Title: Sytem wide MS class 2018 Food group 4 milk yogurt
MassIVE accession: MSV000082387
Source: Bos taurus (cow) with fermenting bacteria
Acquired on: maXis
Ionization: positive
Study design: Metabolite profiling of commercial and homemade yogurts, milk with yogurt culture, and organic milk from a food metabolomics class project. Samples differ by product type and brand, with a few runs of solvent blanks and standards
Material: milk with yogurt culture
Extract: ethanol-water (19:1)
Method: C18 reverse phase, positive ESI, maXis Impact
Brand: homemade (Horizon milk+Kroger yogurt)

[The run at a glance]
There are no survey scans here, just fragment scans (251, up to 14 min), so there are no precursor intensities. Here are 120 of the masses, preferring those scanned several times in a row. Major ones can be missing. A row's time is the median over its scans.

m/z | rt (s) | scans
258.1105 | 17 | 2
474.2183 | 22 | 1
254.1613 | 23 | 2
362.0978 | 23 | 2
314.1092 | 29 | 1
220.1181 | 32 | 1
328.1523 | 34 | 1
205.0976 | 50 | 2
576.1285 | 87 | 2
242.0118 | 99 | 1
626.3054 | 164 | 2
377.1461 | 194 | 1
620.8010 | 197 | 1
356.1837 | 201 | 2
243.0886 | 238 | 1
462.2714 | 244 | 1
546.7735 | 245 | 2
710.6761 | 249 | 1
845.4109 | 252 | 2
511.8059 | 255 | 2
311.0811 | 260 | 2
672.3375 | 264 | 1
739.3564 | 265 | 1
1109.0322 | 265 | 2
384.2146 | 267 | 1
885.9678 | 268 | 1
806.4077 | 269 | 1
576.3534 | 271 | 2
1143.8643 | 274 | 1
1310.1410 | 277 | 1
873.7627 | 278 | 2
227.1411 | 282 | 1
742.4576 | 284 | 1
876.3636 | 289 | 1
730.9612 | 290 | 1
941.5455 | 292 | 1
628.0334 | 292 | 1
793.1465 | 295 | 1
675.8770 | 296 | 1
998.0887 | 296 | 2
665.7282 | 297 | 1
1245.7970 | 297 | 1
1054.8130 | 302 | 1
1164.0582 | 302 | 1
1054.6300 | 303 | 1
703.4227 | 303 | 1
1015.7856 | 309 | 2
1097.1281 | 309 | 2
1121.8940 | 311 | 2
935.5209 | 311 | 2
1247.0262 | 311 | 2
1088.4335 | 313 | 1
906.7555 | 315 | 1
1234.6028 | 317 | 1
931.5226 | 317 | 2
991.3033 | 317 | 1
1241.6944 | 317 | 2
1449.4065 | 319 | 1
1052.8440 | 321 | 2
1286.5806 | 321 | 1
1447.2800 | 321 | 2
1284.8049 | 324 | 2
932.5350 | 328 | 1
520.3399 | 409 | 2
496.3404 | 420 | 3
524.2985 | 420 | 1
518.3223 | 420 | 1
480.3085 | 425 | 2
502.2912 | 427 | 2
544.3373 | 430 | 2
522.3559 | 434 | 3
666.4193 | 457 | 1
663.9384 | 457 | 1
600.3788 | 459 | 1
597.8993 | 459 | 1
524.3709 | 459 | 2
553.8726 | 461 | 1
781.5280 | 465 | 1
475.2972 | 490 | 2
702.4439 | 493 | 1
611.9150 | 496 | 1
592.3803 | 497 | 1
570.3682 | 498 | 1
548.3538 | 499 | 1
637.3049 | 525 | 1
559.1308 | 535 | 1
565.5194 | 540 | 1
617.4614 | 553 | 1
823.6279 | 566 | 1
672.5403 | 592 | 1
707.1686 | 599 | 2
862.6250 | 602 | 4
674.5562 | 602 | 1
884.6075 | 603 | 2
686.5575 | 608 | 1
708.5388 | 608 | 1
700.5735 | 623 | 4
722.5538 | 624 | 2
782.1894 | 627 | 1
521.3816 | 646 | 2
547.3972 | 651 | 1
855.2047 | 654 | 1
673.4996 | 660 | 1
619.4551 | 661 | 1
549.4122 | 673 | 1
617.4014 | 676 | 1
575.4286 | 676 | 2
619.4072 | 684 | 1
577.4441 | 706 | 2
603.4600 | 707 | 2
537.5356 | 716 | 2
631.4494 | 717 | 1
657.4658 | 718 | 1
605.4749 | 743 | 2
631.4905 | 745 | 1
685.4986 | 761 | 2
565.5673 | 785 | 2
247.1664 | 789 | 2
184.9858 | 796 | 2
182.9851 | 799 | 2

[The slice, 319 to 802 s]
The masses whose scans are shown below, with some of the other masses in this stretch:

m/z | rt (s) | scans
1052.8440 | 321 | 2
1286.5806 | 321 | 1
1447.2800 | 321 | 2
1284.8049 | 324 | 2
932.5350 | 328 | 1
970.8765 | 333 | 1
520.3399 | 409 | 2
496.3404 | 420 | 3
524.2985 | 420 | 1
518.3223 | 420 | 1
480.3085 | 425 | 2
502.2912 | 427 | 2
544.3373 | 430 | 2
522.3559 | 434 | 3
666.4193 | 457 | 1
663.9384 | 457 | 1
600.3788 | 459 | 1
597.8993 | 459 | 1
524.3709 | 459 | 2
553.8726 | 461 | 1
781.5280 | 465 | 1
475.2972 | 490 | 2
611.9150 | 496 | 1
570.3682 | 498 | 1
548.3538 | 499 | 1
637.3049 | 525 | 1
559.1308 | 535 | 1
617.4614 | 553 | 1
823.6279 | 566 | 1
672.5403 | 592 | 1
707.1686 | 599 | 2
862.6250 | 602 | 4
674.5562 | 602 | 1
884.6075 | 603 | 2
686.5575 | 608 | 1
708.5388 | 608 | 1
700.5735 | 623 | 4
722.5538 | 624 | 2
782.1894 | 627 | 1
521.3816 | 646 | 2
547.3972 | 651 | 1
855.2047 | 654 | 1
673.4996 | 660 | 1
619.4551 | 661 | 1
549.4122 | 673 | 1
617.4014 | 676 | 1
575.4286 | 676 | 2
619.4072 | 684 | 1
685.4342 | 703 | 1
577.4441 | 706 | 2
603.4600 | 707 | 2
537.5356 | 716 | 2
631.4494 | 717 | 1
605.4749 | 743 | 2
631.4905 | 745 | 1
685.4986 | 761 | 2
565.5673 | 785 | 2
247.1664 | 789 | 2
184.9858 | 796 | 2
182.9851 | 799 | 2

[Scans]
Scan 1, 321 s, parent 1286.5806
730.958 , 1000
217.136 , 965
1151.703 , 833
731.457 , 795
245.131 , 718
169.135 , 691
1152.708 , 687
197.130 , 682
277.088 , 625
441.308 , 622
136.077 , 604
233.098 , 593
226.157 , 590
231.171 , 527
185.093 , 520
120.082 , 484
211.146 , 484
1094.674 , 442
Fragments with one fitting formula: 136.077 C8H10NO+, 120.082 C8H10N+. Possible markers: 136.077 (tyrosine immonium), 120.082 (phenylalanine immonium). No confident formula. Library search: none.

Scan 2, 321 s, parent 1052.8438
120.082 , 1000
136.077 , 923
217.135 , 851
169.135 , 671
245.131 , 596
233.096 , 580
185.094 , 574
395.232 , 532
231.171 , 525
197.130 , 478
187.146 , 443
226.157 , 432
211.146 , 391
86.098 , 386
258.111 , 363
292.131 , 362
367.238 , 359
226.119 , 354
Fragments with one fitting formula: 120.082 C8H10N+. Possible markers: 120.082 (phenylalanine immonium). No confident formula. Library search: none.

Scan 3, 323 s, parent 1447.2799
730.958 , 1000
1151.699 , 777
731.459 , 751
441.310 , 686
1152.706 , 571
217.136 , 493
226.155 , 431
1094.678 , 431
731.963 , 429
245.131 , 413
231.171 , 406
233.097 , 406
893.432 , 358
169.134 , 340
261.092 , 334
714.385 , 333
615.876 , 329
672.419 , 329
Fragments with one fitting formula: 169.134 C9H17N2O+. No confident formula. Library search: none.

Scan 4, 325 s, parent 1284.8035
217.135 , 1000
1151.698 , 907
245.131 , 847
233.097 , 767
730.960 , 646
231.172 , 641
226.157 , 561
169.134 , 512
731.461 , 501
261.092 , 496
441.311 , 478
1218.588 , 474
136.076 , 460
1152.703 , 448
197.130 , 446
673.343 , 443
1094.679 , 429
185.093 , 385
Fragments with one fitting formula: 169.134 C9H17N2O+, 136.076 C8H10NO+. Possible markers: 136.076 (tyrosine immonium). No confident formula. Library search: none.

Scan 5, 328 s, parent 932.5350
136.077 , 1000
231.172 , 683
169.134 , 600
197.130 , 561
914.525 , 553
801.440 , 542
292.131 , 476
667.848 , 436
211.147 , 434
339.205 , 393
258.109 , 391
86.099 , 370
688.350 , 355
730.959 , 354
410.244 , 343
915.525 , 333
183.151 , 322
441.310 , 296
Fragments with one fitting formula: 169.134 C9H17N2O+, 136.077 C8H10NO+. Possible markers: 136.077 (tyrosine immonium). No confident formula. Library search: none.

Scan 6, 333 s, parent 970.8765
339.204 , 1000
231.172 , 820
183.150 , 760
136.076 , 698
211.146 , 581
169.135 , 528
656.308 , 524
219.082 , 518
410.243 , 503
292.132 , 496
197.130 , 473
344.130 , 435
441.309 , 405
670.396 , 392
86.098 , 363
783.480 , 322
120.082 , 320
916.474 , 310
Fragments with one fitting formula: 136.076 C8H10NO+, 120.082 C8H10N+. Possible markers: 136.076 (tyrosine immonium), 120.082 (phenylalanine immonium). No confident formula. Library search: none.

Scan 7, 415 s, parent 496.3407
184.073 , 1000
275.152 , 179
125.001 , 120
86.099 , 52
The ion is C24H51NO7P+. Likely class: Glycerophospholipids. A better scan would help confirm this.

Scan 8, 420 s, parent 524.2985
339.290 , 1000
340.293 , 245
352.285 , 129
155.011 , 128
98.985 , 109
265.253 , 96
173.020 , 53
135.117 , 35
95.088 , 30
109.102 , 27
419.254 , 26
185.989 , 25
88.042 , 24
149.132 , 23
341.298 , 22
Tentatively the lipid LPS 18:1 (C24H46NO9P, [M+H]+).

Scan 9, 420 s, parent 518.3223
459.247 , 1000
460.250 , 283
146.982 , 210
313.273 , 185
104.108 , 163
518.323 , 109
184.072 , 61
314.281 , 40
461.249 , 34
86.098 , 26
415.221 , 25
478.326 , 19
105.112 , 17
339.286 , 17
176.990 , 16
The ion is C24H50NNaO7P+. Another ion of the same compound would help confirm this.

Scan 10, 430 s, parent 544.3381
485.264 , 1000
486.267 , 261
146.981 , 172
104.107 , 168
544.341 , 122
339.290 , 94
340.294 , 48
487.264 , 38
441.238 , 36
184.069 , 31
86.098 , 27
The ion is C26H52NNaO7P+.

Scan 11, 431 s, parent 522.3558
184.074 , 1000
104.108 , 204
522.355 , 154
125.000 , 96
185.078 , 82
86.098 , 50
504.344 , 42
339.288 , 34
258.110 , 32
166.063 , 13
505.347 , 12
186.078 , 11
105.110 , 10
lysophosphatidylcholine; LPC 18:1; C26H52NO7P; [M+H]+. Double-bond position and branching are not determined.
Peak assignments: 104.108: C5H14NO+; 125.000: C2H6O4P+; 184.074: C5H15NO4P+; 522.355: precursor

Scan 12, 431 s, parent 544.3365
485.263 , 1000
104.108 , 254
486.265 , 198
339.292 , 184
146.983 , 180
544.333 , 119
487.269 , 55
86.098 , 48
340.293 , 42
Comes out with scan 11, and the two masses fit one molecule, C26H52NO7P, as [M+H]+ there and [M+Na]+ here. The ion is then C26H52NNaO7P+.

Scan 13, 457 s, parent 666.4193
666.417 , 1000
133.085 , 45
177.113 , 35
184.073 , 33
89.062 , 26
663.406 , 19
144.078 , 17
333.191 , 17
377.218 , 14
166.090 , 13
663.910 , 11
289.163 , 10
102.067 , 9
Fragments with one fitting formula: 144.078 C5H10N3O2+, 102.067 C3H8N3O+. No confident formula. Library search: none.

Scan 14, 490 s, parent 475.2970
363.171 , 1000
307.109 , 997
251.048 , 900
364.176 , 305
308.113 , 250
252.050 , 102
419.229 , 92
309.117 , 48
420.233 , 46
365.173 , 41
Tentative composition C28H44O4P+. The call may need more than this one scan.

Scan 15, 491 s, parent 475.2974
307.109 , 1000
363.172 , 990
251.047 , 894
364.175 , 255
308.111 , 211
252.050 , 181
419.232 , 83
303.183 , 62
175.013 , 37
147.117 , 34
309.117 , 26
Tentative composition C28H44O4P+. Another ion of the same compound would help confirm this.

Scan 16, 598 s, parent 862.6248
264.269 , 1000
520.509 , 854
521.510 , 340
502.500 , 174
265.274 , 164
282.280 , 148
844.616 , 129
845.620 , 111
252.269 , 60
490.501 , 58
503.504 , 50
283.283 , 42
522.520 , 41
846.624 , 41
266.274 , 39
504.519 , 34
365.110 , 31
Tentatively the lipid Hex2Cer 34:1;O2 (C46H87NO13, [M+H]+).

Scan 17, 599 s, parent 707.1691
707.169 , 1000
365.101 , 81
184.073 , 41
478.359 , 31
Reads as siloxane background ion. A better scan would help confirm this.

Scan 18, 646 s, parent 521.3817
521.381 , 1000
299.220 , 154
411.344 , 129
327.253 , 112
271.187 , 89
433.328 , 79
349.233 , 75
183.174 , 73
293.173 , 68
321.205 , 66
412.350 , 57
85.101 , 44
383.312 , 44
The ion is C29H54NaO6+. A better scan would help confirm this.

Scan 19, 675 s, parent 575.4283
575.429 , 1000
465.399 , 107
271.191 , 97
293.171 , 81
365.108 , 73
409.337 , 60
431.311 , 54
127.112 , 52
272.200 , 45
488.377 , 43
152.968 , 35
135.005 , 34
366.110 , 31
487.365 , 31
The ion is C33H60NaO6+. A better scan would help confirm this.

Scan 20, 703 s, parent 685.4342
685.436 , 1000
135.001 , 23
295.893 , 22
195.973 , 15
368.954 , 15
Tentative composition C42H63NaO4P+. Another ion of the same compound would help confirm this.

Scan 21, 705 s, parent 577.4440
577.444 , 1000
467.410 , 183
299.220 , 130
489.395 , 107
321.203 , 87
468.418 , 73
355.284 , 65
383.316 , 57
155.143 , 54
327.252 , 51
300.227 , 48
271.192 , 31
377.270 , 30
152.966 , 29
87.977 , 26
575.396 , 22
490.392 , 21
C33H62NaO6+; most likely C33H62O6 as [M+Na]+. No structure assigned. Likely class: Glycerolipids.
Peak assignments: 271.192: C15H27O4+; 299.220: C15H32NaO4+; 327.252: C17H36NaO4+; 355.284: C19H40NaO4+; 383.316: C21H44NaO4+ (loss of C12H18O2); 577.444: precursor

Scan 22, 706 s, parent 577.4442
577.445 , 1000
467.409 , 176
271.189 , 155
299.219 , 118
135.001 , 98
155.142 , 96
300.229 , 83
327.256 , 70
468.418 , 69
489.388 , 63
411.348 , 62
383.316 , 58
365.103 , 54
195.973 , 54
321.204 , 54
C33H62NaO6+; most likely C33H62O6 as [M+Na]+. No structure assigned.

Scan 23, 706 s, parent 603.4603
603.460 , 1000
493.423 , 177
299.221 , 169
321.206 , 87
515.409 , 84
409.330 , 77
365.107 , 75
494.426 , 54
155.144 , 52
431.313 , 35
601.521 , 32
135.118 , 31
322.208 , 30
The ion is C35H64NaO6+. Likely class: Glycerolipids.
Peak assignments: 135.118: C10H15+; 155.144: C10H19O+; 299.221: C15H32NaO4+; 321.206: C17H30NaO4+; 409.330: C23H46NaO4+ (loss of C12H18O2); 515.409: C31H56NaO4+ (loss of C4H8O2); 603.460: precursor

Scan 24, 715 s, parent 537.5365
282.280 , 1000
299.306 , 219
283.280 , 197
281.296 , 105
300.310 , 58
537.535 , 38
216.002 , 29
[M+H]+ of C34H68N2O2; a weak lead is N-[2-(hexadecanoylamino)ethyl]hexadecanamide, CCCCCCCCCCCCCCCC(=O)NCCNC(=O)CCCCCCCCCCCCCCC or something close to it. Likely class: Fatty Acyls.
Peak assignments: 281.296: C18H37N2+; 282.280: C18H36NO+; 537.535: precursor

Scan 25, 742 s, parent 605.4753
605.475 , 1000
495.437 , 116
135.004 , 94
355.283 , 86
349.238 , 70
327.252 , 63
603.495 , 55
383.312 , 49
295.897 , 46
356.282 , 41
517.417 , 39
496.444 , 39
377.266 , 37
Tentative composition C35H66NaO6+.

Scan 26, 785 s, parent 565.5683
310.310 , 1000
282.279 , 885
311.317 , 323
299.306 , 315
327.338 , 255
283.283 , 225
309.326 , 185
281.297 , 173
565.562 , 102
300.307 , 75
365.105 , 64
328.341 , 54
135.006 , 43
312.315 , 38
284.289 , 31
Tentative composition C36H73N2O2+. The call may need more than this one scan.

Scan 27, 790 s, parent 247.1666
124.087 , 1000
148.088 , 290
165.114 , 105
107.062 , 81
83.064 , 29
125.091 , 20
Tentative composition C12H19N6+.
Peak assignments: 124.087: C6H10N3+ (loss of C6H9N3); 148.088: C8H10N3+ (loss of C4H9N3); 165.114: C8H13N4+ (loss of C4H6N2)

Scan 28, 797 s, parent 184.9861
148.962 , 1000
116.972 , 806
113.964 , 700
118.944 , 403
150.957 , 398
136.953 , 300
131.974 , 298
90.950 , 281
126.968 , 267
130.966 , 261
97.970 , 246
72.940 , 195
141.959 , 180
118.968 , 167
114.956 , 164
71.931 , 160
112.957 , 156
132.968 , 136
Reads as inorganic or metal-containing ion.

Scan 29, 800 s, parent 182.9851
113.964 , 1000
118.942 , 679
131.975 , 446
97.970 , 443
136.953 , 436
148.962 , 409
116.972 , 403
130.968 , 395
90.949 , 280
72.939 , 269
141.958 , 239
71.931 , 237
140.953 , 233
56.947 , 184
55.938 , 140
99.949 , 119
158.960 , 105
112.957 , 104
Reads as inorganic or metal-containing ion.

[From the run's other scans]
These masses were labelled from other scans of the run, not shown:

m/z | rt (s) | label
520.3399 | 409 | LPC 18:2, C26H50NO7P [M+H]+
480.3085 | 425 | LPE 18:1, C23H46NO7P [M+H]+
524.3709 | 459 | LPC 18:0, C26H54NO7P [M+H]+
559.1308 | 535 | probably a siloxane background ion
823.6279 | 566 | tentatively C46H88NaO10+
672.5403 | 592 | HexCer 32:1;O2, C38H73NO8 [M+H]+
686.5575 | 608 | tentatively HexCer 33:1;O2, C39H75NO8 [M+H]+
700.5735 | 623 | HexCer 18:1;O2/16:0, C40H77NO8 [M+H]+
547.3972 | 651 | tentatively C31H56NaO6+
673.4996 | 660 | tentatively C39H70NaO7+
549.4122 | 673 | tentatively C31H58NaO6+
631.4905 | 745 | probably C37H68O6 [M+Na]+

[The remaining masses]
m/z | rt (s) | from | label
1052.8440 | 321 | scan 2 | not assigned
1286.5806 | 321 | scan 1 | not assigned
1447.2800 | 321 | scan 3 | not assigned
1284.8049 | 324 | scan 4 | not assigned
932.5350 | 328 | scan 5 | not assigned
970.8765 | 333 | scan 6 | not assigned
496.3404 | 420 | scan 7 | probably C24H51NO7P+
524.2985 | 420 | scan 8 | tentatively LPS 18:1, C24H46NO9P [M+H]+
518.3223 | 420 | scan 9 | probably C24H50NNaO7P+
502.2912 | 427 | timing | probably [M+Na]+ of the molecule that gives 480.3085 (LPE 18:1)
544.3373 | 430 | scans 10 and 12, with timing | probably [M+Na]+ of the molecule that gives 522.3559 (LPC 18:1)
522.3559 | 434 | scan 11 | LPC 18:1, C26H52NO7P [M+H]+
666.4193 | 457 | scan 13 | not assigned
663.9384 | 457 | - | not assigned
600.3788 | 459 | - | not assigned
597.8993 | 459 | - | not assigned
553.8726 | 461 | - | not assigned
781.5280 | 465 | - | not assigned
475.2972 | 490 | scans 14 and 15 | tentatively C28H44O4P+
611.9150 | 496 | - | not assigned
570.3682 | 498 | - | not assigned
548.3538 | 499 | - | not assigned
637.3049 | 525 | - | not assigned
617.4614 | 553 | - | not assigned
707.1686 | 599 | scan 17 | probably a siloxane background ion
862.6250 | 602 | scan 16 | tentatively Hex2Cer 34:1;O2, C46H87NO13 [M+H]+
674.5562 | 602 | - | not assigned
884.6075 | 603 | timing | probably [M+Na]+ of the molecule that gives 862.6250 (tentatively Hex2Cer 34:1;O2)
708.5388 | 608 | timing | probably [M+Na]+ of the molecule that gives 686.5575 (tentatively HexCer 33:1;O2)
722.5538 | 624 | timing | probably [M+Na]+ of the molecule that gives 700.5735 (HexCer 18:1;O2/16:0)
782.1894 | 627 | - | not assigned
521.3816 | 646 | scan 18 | probably C29H54NaO6+
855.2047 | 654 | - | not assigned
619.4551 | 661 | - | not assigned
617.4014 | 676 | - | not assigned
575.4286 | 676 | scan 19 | probably C33H60NaO6+
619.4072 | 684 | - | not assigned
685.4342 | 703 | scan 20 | tentatively C42H63NaO4P+
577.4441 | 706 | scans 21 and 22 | probably C33H62O6 [M+Na]+
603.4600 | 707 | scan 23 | C35H64NaO6+
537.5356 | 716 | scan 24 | tentatively N-[2-(hexadecanoylamino)ethyl]hexadecanamide or an isomer, C34H68N2O2 [M+H]+, usually a lab contaminant
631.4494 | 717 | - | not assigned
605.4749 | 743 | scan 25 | tentatively C35H66NaO6+
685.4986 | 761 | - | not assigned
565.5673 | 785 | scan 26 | tentatively C36H73N2O2+
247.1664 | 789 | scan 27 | tentatively C12H19N6+
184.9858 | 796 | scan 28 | probably an inorganic or metal-containing ion
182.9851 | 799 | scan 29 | probably an inorganic or metal-containing ion

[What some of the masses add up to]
- At 425 s, 2 masses probably come from one molecule, LPE 18:1 (C23H46NO7P): 480.3085 [M+H]+ and 502.2912 [M+Na]+.
- At 434 s, 2 masses probably come from one molecule, LPC 18:1 (C26H52NO7P): 522.3559 [M+H]+ and 544.3373 [M+Na]+.
- At 602 s, 2 masses probably come from one molecule, tentatively Hex2Cer 34:1;O2 (C46H87NO13): 862.6250 [M+H]+ and 884.6075 [M+Na]+.
- At 608 s, 2 masses probably come from one molecule, tentatively HexCer 33:1;O2 (C39H75NO8): 686.5575 [M+H]+ and 708.5388 [M+Na]+.
- At 623 s, 2 masses probably come from one molecule, HexCer 18:1;O2/16:0 (C40H77NO8): 700.5735 [M+H]+ and 722.5538 [M+Na]+.